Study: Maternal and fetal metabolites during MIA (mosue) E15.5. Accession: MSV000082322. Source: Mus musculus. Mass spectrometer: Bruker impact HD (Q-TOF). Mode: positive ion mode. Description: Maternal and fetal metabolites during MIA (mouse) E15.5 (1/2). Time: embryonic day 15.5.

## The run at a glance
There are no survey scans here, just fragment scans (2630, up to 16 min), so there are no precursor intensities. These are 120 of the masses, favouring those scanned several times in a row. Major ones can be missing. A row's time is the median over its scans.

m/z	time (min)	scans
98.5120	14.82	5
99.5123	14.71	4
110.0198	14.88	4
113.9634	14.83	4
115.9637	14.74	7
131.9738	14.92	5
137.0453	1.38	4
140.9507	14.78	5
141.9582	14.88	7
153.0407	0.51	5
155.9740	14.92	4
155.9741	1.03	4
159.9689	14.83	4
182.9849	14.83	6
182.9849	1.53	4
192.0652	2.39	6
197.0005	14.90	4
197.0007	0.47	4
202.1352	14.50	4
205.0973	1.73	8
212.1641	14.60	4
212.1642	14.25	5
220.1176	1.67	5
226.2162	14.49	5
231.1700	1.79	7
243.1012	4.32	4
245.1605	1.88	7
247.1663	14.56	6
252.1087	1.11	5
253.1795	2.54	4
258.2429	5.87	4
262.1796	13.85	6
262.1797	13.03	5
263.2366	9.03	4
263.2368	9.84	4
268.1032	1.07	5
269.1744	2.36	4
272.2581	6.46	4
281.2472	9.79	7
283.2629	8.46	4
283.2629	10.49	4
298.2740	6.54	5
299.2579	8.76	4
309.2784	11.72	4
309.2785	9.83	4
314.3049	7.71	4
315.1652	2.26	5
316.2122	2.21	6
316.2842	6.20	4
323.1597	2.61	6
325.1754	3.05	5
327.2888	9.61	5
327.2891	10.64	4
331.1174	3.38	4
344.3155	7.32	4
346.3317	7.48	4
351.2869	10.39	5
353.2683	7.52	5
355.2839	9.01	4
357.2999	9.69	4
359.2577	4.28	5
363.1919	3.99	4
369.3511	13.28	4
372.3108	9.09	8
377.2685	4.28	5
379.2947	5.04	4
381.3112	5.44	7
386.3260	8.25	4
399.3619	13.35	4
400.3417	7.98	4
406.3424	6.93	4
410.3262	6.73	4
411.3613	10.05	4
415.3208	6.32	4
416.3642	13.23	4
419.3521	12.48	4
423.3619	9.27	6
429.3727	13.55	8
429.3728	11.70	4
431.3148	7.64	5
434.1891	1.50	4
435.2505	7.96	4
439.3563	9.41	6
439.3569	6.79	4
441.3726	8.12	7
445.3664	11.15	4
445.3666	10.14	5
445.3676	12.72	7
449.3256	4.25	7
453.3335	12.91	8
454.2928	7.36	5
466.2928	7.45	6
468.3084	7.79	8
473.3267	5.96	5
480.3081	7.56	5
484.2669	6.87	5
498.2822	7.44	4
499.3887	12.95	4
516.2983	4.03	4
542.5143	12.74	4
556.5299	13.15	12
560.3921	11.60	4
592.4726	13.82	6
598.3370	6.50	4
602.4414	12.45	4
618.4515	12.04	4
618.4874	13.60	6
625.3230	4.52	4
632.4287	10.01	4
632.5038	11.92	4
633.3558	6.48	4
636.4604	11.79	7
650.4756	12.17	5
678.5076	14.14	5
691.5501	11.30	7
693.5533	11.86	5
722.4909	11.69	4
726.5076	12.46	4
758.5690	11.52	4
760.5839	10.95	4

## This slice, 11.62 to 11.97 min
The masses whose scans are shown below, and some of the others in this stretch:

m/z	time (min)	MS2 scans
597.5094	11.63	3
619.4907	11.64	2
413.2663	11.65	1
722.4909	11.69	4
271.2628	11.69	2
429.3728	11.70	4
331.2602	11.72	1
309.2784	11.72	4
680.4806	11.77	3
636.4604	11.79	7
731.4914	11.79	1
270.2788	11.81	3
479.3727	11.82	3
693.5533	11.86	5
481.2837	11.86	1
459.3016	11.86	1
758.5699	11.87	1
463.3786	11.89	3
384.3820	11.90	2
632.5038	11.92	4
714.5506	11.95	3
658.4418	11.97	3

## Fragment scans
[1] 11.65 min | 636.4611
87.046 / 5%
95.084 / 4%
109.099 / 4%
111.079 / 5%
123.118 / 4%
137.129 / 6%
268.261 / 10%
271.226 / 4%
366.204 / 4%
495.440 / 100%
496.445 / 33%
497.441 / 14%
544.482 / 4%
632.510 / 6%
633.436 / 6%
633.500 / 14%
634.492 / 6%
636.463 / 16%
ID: [M+H]+ of PE 28:0, C33H66NO8P (rule-based lipid annotation).
Peaks: 271.226: C16H31O3+; 366.204: C16H33NO6P+; 495.440: C31H59O4+; 636.463: C33H67NO8P+ precursor

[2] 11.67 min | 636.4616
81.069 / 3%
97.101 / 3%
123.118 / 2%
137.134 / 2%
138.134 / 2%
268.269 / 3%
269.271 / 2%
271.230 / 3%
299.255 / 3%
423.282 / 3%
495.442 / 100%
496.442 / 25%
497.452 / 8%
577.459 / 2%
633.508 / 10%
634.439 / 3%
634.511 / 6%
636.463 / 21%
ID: [M+H]+ of PE 28:0, C33H66NO8P (rule-based lipid annotation). Only the total of carbons and double bonds is known.
Peaks: 495.442: C31H59O4+; 636.463: C33H67NO8P+ precursor

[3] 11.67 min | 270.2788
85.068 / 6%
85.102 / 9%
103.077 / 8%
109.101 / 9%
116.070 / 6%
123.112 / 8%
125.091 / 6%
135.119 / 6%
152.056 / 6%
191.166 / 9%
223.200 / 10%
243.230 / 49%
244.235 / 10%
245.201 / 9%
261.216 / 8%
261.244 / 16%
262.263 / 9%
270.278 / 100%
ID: No confident formula. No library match.

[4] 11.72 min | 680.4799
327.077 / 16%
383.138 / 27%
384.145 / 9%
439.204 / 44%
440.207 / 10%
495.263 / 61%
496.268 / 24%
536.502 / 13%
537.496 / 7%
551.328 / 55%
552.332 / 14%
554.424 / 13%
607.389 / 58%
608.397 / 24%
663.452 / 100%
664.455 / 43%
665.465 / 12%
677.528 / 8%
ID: [M+NH4]+ of C42H63O4P; probably Tris(2,4-di-tert-butylphenyl)phosphate, CC(C)(C)c1ccc(OP(=O)(Oc2ccc(C(C)(C)C)cc2C(C)(C)C)Oc2ccc(C(C)(C)C)cc2C(C)(C)C)c(C(C)(C)C)c1 or a near isomer. Class: Organic phosphoric acids and derivatives.
Ranked candidates for C42H63O4P [M+NH4]+: Tris(2,4-di-tert-butylphenyl)phosphate, CC(C)(C)c1ccc(OP(=O)(Oc2ccc(C(C)(C)C)cc2C(C)(C)C)Oc2ccc(C(C)(C)C)cc2C(C)(C)C)c(C(C)(C)C)c1, p=40%; something else, p=60%
Peaks: 327.077: C18H16O4P+; 439.204: C26H32O4P+; 495.263: C30H40O4P+; 551.328: C34H48O4P+; 607.389: C38H56O4P+; 608.397: C38H57O4P+•; 663.452: C42H64O4P+

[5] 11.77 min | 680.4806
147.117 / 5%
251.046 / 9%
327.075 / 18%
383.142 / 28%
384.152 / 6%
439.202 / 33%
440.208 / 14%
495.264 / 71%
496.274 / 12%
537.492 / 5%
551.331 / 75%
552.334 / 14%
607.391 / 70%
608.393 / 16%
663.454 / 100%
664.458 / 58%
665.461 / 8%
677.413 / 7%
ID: [M+NH4]+ of C42H63O4P: Tris(2,4-di-tert-butylphenyl)phosphate, CC(C)(C)c1ccc(OP(=O)(Oc2ccc(C(C)(C)C)cc2C(C)(C)C)Oc2ccc(C(C)(C)C)cc2C(C)(C)C)c(C(C)(C)C)c1, or an isomer much like it. Class: Organic phosphoric acids and derivatives.
Ranked candidates for C42H63O4P [M+NH4]+: Tris(2,4-di-tert-butylphenyl)phosphate, CC(C)(C)c1ccc(OP(=O)(Oc2ccc(C(C)(C)C)cc2C(C)(C)C)Oc2ccc(C(C)(C)C)cc2C(C)(C)C)c(C(C)(C)C)c1, p=41%; something else, p=59%
Peaks: 147.117: C11H15+; 251.046: C12H12O4P+; 439.202: C26H32O4P+; 495.264: C30H40O4P+; 496.274: C30H41O4P+•; 607.391: C38H56O4P+; 663.454: C42H64O4P+; 664.458: C42H65O4P+•

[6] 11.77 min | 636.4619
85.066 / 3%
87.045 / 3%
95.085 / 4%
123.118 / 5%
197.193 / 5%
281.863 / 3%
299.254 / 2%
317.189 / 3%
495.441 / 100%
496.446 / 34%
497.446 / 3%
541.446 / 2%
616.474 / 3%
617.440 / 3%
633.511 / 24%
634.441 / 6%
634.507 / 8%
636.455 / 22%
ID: Fragments are those of a phosphatidylethanolamine. Mass fits PE 28:0, C33H66NO8P, as [M+H]+.
Peaks: 495.441: C31H59O4+; 636.455: C33H67NO8P+ precursor

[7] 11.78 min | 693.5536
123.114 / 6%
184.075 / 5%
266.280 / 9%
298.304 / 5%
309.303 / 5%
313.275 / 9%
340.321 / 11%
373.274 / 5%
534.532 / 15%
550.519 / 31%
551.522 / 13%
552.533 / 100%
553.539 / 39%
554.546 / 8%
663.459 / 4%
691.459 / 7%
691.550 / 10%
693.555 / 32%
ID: Ion formula C37H78N2O7P+; adduct and structure open. Class: Organic phosphoric acids and derivatives.
Peaks: 184.075: C12H10NO+; 340.321: C21H42NO2+; 373.274: C24H37O3+; 550.519: C35H68NO3+; 552.533: C35H70NO3+; 693.555: C37H78N2O7P+ precursor

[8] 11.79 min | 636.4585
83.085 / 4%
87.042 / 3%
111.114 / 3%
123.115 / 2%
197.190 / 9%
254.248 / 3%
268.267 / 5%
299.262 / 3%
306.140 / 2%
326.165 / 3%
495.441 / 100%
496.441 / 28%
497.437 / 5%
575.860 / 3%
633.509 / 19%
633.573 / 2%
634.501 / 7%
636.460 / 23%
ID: Fragments are those of a phosphatidylethanolamine. Mass fits PE 28:0, C33H66NO8P, as [M+H]+.
Peaks: 197.190: C13H25O+; 495.441: C31H59O4+; 636.460: C33H67NO8P+ precursor

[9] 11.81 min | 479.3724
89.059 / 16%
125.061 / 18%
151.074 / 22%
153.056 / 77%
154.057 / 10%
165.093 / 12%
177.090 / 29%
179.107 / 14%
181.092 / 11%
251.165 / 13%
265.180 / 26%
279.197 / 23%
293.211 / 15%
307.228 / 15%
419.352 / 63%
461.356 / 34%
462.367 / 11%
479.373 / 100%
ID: Ion formula probably C29H51O5+. This scan alone may not settle the call.

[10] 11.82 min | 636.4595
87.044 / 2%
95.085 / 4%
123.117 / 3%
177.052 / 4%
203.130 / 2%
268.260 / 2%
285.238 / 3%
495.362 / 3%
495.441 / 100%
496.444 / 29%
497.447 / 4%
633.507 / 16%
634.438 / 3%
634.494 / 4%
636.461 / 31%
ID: PE 28:0, C33H66NO8P, [M+H]+; phosphatidylethanolamine by its class-specific fragments.
Peaks: 95.085: C7H11+; 495.441: C31H59O4+; 636.461: C33H67NO8P+ precursor

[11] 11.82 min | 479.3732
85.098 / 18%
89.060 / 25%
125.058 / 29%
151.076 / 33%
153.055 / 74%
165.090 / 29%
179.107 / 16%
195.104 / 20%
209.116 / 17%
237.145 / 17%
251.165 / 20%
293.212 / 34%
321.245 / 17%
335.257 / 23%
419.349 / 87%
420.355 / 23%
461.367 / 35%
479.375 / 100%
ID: Ion formula probably C29H51O5+. This scan alone may not settle the call.

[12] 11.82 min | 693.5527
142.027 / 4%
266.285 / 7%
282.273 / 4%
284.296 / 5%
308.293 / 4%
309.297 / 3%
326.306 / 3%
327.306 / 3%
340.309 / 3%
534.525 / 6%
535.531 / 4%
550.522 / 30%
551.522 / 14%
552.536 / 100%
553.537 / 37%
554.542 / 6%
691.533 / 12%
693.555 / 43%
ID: A weak lead: PE-Cer 35:0;O3, C37H77N2O7P, [M+H]+.
Peaks: 266.285: C18H36N+; 534.525: C35H68NO2+; 552.536: C35H70NO3+; 693.555: C37H78N2O7P+ precursor

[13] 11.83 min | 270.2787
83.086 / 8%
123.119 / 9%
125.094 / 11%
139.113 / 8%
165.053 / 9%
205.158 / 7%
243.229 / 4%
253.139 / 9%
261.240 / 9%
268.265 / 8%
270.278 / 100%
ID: Ion formula probably C17H36NO+.

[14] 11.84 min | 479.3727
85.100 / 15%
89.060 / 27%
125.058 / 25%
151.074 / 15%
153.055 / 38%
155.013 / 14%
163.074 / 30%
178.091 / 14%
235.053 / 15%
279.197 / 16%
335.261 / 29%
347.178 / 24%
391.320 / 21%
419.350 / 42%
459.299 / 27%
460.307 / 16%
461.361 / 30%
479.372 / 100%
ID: Ion formula probably C29H51O5+.

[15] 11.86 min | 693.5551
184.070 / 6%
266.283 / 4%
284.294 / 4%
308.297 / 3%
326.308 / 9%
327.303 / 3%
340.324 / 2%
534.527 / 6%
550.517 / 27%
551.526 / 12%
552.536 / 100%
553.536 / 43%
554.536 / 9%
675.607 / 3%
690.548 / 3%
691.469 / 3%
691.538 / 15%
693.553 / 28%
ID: Ion formula C37H78N2O7P+; adduct and structure open.

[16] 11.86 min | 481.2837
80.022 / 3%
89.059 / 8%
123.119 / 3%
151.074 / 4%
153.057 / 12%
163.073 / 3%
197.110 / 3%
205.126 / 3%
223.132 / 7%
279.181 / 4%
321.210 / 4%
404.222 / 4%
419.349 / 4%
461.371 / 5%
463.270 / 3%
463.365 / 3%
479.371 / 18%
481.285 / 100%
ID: Ion formula C28H43NaO3P+; adduct and structure open. This ion alone may not settle the call.

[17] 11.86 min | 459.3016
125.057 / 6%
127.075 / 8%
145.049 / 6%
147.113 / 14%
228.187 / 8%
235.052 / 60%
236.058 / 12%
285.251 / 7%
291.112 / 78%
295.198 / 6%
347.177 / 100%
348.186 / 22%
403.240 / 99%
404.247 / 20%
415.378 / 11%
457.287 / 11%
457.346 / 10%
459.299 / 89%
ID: [M+H]+ of C28H43O3P; best candidate, uncertain: bis(2,4-ditert-butylphenyl) hydrogen phosphite, CC(C)(C)c1ccc(OP(O)Oc2ccc(C(C)(C)C)cc2C(C)(C)C)c(C(C)(C)C)c1. Class: Benzene and substituted derivatives.
Ranked candidates for C28H43O3P [M+H]+: bis(2,4-ditert-butylphenyl) hydrogen phosphite, CC(C)(C)c1ccc(OP(O)Oc2ccc(C(C)(C)C)cc2C(C)(C)C)c(C(C)(C)C)c1, p=50%; bis(2,6-ditert-butylphenyl) hydrogen phosphite, CC(C)(C)c1cccc(C(C)(C)C)c1OP(O)Oc1c(C(C)(C)C)cccc1C(C)(C)C, p=3%; something else, p=47%
Peaks: 235.052: C12H12O3P+; 347.177: C20H28O3P+; 403.240: C24H36O3P+; 404.247: C24H37O3P+•; 459.299: C28H44O3P+ precursor

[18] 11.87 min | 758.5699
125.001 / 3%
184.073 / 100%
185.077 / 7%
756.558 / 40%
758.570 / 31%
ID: Lipid: PC 34:2 (C42H80NO8P, [M+H]+). Only the total of carbons and double bonds is known.
Peaks: 184.073: C5H15NO4P+; 758.570: C42H81NO8P+ precursor

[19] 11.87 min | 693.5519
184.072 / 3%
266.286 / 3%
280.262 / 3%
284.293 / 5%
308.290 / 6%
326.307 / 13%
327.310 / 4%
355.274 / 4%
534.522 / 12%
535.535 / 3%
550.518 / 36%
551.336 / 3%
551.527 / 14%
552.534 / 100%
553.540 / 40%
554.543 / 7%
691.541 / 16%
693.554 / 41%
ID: A weak lead: PE-Cer 35:0;O3, C37H77N2O7P, [M+H]+.
Peaks: 534.522: C35H68NO2+; 550.518: C35H68NO3+; 552.534: C35H70NO3+; 693.554: C37H78N2O7P+ precursor

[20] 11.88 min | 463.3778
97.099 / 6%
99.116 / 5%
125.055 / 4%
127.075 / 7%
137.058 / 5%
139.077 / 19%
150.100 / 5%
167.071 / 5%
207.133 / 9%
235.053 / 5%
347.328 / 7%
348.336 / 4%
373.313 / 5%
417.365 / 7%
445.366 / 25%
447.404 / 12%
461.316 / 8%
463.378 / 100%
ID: C29H51O4+; most likely C29H50O4 as [M+H]+. No structure assigned.

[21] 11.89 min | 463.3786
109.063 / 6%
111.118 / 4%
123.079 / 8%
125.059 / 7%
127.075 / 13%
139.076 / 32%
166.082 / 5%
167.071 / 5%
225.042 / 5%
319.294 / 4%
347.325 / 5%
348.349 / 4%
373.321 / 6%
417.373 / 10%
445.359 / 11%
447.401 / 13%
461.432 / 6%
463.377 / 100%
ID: Ion formula probably C29H51O4+. This scan alone may not settle the call.

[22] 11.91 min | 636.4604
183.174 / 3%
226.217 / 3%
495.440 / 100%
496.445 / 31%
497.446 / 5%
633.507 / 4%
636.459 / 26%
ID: Lipid: PE 28:0 (C33H66NO8P, [M+H]+).
Peaks: 495.440: C31H59O4+; 636.459: C33H67NO8P+ precursor

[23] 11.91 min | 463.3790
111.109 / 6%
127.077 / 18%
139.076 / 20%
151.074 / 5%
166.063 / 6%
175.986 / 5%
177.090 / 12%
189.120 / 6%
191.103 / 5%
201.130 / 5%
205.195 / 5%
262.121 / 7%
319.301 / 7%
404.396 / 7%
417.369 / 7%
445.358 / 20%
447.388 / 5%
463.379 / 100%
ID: Ion formula probably C29H51O4+. This scan alone may not settle the call.

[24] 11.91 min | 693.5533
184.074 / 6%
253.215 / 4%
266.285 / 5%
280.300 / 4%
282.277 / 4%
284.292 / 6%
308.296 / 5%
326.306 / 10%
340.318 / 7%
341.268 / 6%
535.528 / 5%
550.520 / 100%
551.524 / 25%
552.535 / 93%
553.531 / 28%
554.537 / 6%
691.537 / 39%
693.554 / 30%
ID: Ion formula C37H78N2O7P+; adduct and structure open. Class: Organic phosphoric acids and derivatives.
Peaks: 253.215: C16H29O2+; 280.300: C19H38N+; 326.306: C20H40NO2+; 341.268: C20H37O4+; 550.520: C35H68NO3+; 552.535: C35H70NO3+; 553.531: C34H69N2O3+; 693.554: C37H78N2O7P+ precursor

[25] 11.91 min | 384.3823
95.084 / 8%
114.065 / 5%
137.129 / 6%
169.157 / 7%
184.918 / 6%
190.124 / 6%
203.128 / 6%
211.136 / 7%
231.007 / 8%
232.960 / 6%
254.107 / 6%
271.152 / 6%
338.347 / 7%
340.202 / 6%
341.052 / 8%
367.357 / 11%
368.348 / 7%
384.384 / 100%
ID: Ion formula probably C24H50NO2+.

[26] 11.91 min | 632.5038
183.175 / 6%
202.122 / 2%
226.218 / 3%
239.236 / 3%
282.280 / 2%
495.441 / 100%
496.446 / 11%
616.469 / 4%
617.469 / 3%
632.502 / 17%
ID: Tentative formulas, best first: C42H66NO3+ 0.40. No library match.

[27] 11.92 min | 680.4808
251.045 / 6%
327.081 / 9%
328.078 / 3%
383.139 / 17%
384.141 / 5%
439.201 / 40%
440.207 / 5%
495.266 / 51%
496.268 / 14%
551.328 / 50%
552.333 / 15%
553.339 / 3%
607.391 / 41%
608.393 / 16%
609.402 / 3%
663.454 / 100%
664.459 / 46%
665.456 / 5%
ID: [M+NH4]+ of C42H63O4P: Tris(2,4-di-tert-butylphenyl)phosphate, CC(C)(C)c1ccc(OP(=O)(Oc2ccc(C(C)(C)C)cc2C(C)(C)C)Oc2ccc(C(C)(C)C)cc2C(C)(C)C)c(C(C)(C)C)c1, or an isomer much like it. Class: Organic phosphoric acids and derivatives.
Ranked candidates for C42H63O4P [M+NH4]+: Tris(2,4-di-tert-butylphenyl)phosphate, CC(C)(C)c1ccc(OP(=O)(Oc2ccc(C(C)(C)C)cc2C(C)(C)C)Oc2ccc(C(C)(C)C)cc2C(C)(C)C)c(C(C)(C)C)c1, p=42%; something else, p=58%
Peaks: 383.139: C22H24O4P+; 439.201: C26H32O4P+; 495.266: C30H40O4P+; 551.328: C34H48O4P+; 607.391: C38H56O4P+; 663.454: C42H64O4P+

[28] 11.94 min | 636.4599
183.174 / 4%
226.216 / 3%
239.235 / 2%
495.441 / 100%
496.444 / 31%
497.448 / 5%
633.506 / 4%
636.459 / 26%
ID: Fragments are those of a phosphatidylethanolamine. Mass fits PE 28:0, C33H66NO8P, as [M+H]+. Only the total of carbons and double bonds is known.
Peaks: 183.174: C12H23O+; 495.441: C31H59O4+; 636.459: C33H67NO8P+ precursor

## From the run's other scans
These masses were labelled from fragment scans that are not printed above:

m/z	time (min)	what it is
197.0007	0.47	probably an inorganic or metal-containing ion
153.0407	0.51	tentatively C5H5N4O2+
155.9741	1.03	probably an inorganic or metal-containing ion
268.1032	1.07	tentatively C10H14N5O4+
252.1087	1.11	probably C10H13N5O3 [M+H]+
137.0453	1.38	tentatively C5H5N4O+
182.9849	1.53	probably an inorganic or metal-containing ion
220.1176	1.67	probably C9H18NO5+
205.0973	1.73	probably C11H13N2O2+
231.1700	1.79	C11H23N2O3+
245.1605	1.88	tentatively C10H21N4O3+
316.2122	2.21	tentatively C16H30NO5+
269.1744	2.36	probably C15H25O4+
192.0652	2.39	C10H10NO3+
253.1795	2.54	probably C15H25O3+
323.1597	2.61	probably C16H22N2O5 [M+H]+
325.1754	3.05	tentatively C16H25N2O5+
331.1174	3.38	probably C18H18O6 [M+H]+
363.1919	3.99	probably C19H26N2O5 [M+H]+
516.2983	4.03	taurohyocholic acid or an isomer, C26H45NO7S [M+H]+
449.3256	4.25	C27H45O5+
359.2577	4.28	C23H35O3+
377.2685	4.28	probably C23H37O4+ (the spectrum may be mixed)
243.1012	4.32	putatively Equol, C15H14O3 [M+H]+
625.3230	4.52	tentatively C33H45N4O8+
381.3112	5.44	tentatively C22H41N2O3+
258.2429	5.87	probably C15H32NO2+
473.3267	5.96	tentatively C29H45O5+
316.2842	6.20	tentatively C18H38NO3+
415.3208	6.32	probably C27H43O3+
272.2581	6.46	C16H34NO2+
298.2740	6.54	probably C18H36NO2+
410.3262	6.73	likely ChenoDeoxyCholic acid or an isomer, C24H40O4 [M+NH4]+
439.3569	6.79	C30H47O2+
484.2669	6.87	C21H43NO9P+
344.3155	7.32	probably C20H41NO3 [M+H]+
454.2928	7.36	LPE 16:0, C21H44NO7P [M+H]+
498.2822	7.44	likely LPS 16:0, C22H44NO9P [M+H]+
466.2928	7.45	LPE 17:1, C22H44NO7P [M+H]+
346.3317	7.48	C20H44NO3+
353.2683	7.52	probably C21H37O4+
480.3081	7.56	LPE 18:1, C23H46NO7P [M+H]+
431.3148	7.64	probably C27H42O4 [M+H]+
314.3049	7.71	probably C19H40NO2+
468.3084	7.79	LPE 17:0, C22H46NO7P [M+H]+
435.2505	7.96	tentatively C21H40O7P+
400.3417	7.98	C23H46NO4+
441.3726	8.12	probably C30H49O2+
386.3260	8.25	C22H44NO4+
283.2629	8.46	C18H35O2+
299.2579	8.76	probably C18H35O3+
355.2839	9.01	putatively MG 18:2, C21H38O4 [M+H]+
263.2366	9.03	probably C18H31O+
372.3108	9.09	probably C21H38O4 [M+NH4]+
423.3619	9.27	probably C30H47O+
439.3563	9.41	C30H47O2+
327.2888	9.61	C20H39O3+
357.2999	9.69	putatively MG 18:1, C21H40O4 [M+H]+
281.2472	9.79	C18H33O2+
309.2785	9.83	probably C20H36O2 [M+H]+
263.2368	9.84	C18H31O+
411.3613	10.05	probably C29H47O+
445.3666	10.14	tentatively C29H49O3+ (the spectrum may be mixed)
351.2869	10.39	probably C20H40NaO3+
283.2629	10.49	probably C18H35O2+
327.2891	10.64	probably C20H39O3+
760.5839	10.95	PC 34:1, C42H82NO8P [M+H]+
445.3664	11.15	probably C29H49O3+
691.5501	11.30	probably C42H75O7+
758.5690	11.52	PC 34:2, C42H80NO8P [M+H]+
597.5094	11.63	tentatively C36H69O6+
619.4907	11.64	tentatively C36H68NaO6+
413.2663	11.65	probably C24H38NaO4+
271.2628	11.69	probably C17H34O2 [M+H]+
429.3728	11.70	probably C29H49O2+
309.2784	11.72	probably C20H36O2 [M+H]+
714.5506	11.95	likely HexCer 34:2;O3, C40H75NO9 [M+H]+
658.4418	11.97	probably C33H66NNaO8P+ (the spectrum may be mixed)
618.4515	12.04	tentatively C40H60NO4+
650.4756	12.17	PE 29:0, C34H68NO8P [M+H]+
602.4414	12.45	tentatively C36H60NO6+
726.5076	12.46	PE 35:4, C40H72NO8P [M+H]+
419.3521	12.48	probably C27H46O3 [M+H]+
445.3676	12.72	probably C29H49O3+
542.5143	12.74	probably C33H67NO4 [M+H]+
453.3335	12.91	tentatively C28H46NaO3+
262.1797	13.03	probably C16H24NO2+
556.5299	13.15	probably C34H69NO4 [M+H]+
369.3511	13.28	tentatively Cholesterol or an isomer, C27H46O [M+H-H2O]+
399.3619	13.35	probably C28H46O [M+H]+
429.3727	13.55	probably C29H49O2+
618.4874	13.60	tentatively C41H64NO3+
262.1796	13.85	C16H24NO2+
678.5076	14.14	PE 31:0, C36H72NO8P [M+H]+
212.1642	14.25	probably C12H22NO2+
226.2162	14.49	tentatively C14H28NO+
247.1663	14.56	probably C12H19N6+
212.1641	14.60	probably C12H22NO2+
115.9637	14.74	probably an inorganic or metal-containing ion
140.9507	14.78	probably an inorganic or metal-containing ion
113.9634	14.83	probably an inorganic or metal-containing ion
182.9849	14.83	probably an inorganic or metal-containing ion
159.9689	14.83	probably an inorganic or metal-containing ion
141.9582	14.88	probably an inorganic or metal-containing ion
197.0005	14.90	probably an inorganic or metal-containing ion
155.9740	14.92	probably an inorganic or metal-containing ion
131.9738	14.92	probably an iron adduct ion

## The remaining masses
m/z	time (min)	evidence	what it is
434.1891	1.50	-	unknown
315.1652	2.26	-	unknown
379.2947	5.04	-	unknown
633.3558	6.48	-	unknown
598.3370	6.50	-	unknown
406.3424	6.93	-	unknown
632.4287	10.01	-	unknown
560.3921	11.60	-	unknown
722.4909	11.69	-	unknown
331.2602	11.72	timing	probably [M+Na]+ of the molecule that gives 309.2784 (C20H36O2)
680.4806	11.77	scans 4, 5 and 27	likely Tris(2,4-di-tert-butylphenyl)phosphate or an isomer, C42H63O4P [M+NH4]+, usually a lab contaminant
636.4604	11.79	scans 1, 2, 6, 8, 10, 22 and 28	PE 28:0, C33H66NO8P [M+H]+
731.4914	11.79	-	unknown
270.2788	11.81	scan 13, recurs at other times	tentatively C17H36NO+ (perhaps background, or a peak's tail)
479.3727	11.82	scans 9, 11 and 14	tentatively C29H51O5+
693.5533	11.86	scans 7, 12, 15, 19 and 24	tentatively PE-Cer 35:0;O3, C37H77N2O7P [M+H]+
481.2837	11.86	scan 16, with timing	probably [M+Na]+ of the molecule that gives 459.3016 (C28H43O3P), usually a lab contaminant
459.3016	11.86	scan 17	tentatively bis(2,4-ditert-butylphenyl) hydrogen phosphite, C28H43O3P [M+H]+, usually a lab contaminant
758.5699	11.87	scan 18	PC 34:2, C42H80NO8P [M+H]+
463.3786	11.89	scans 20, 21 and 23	probably C29H50O4 [M+H]+
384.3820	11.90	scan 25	tentatively C24H50NO2+
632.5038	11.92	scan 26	unknown
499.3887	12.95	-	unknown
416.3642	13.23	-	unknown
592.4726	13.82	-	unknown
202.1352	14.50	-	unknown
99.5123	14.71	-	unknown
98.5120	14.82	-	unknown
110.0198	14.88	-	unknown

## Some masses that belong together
- At 11.72 min, 2 masses probably come from one molecule, C20H36O2: 309.2784 [M+H]+ and 331.2602 [M+Na]+.
- At 11.86 min, 2 masses probably come from one molecule, tentatively bis(2,4-ditert-butylphenyl) hydrogen phosphite (C28H43O3P), usually a lab contaminant: 459.3016 [M+H]+ and 481.2837 [M+Na]+.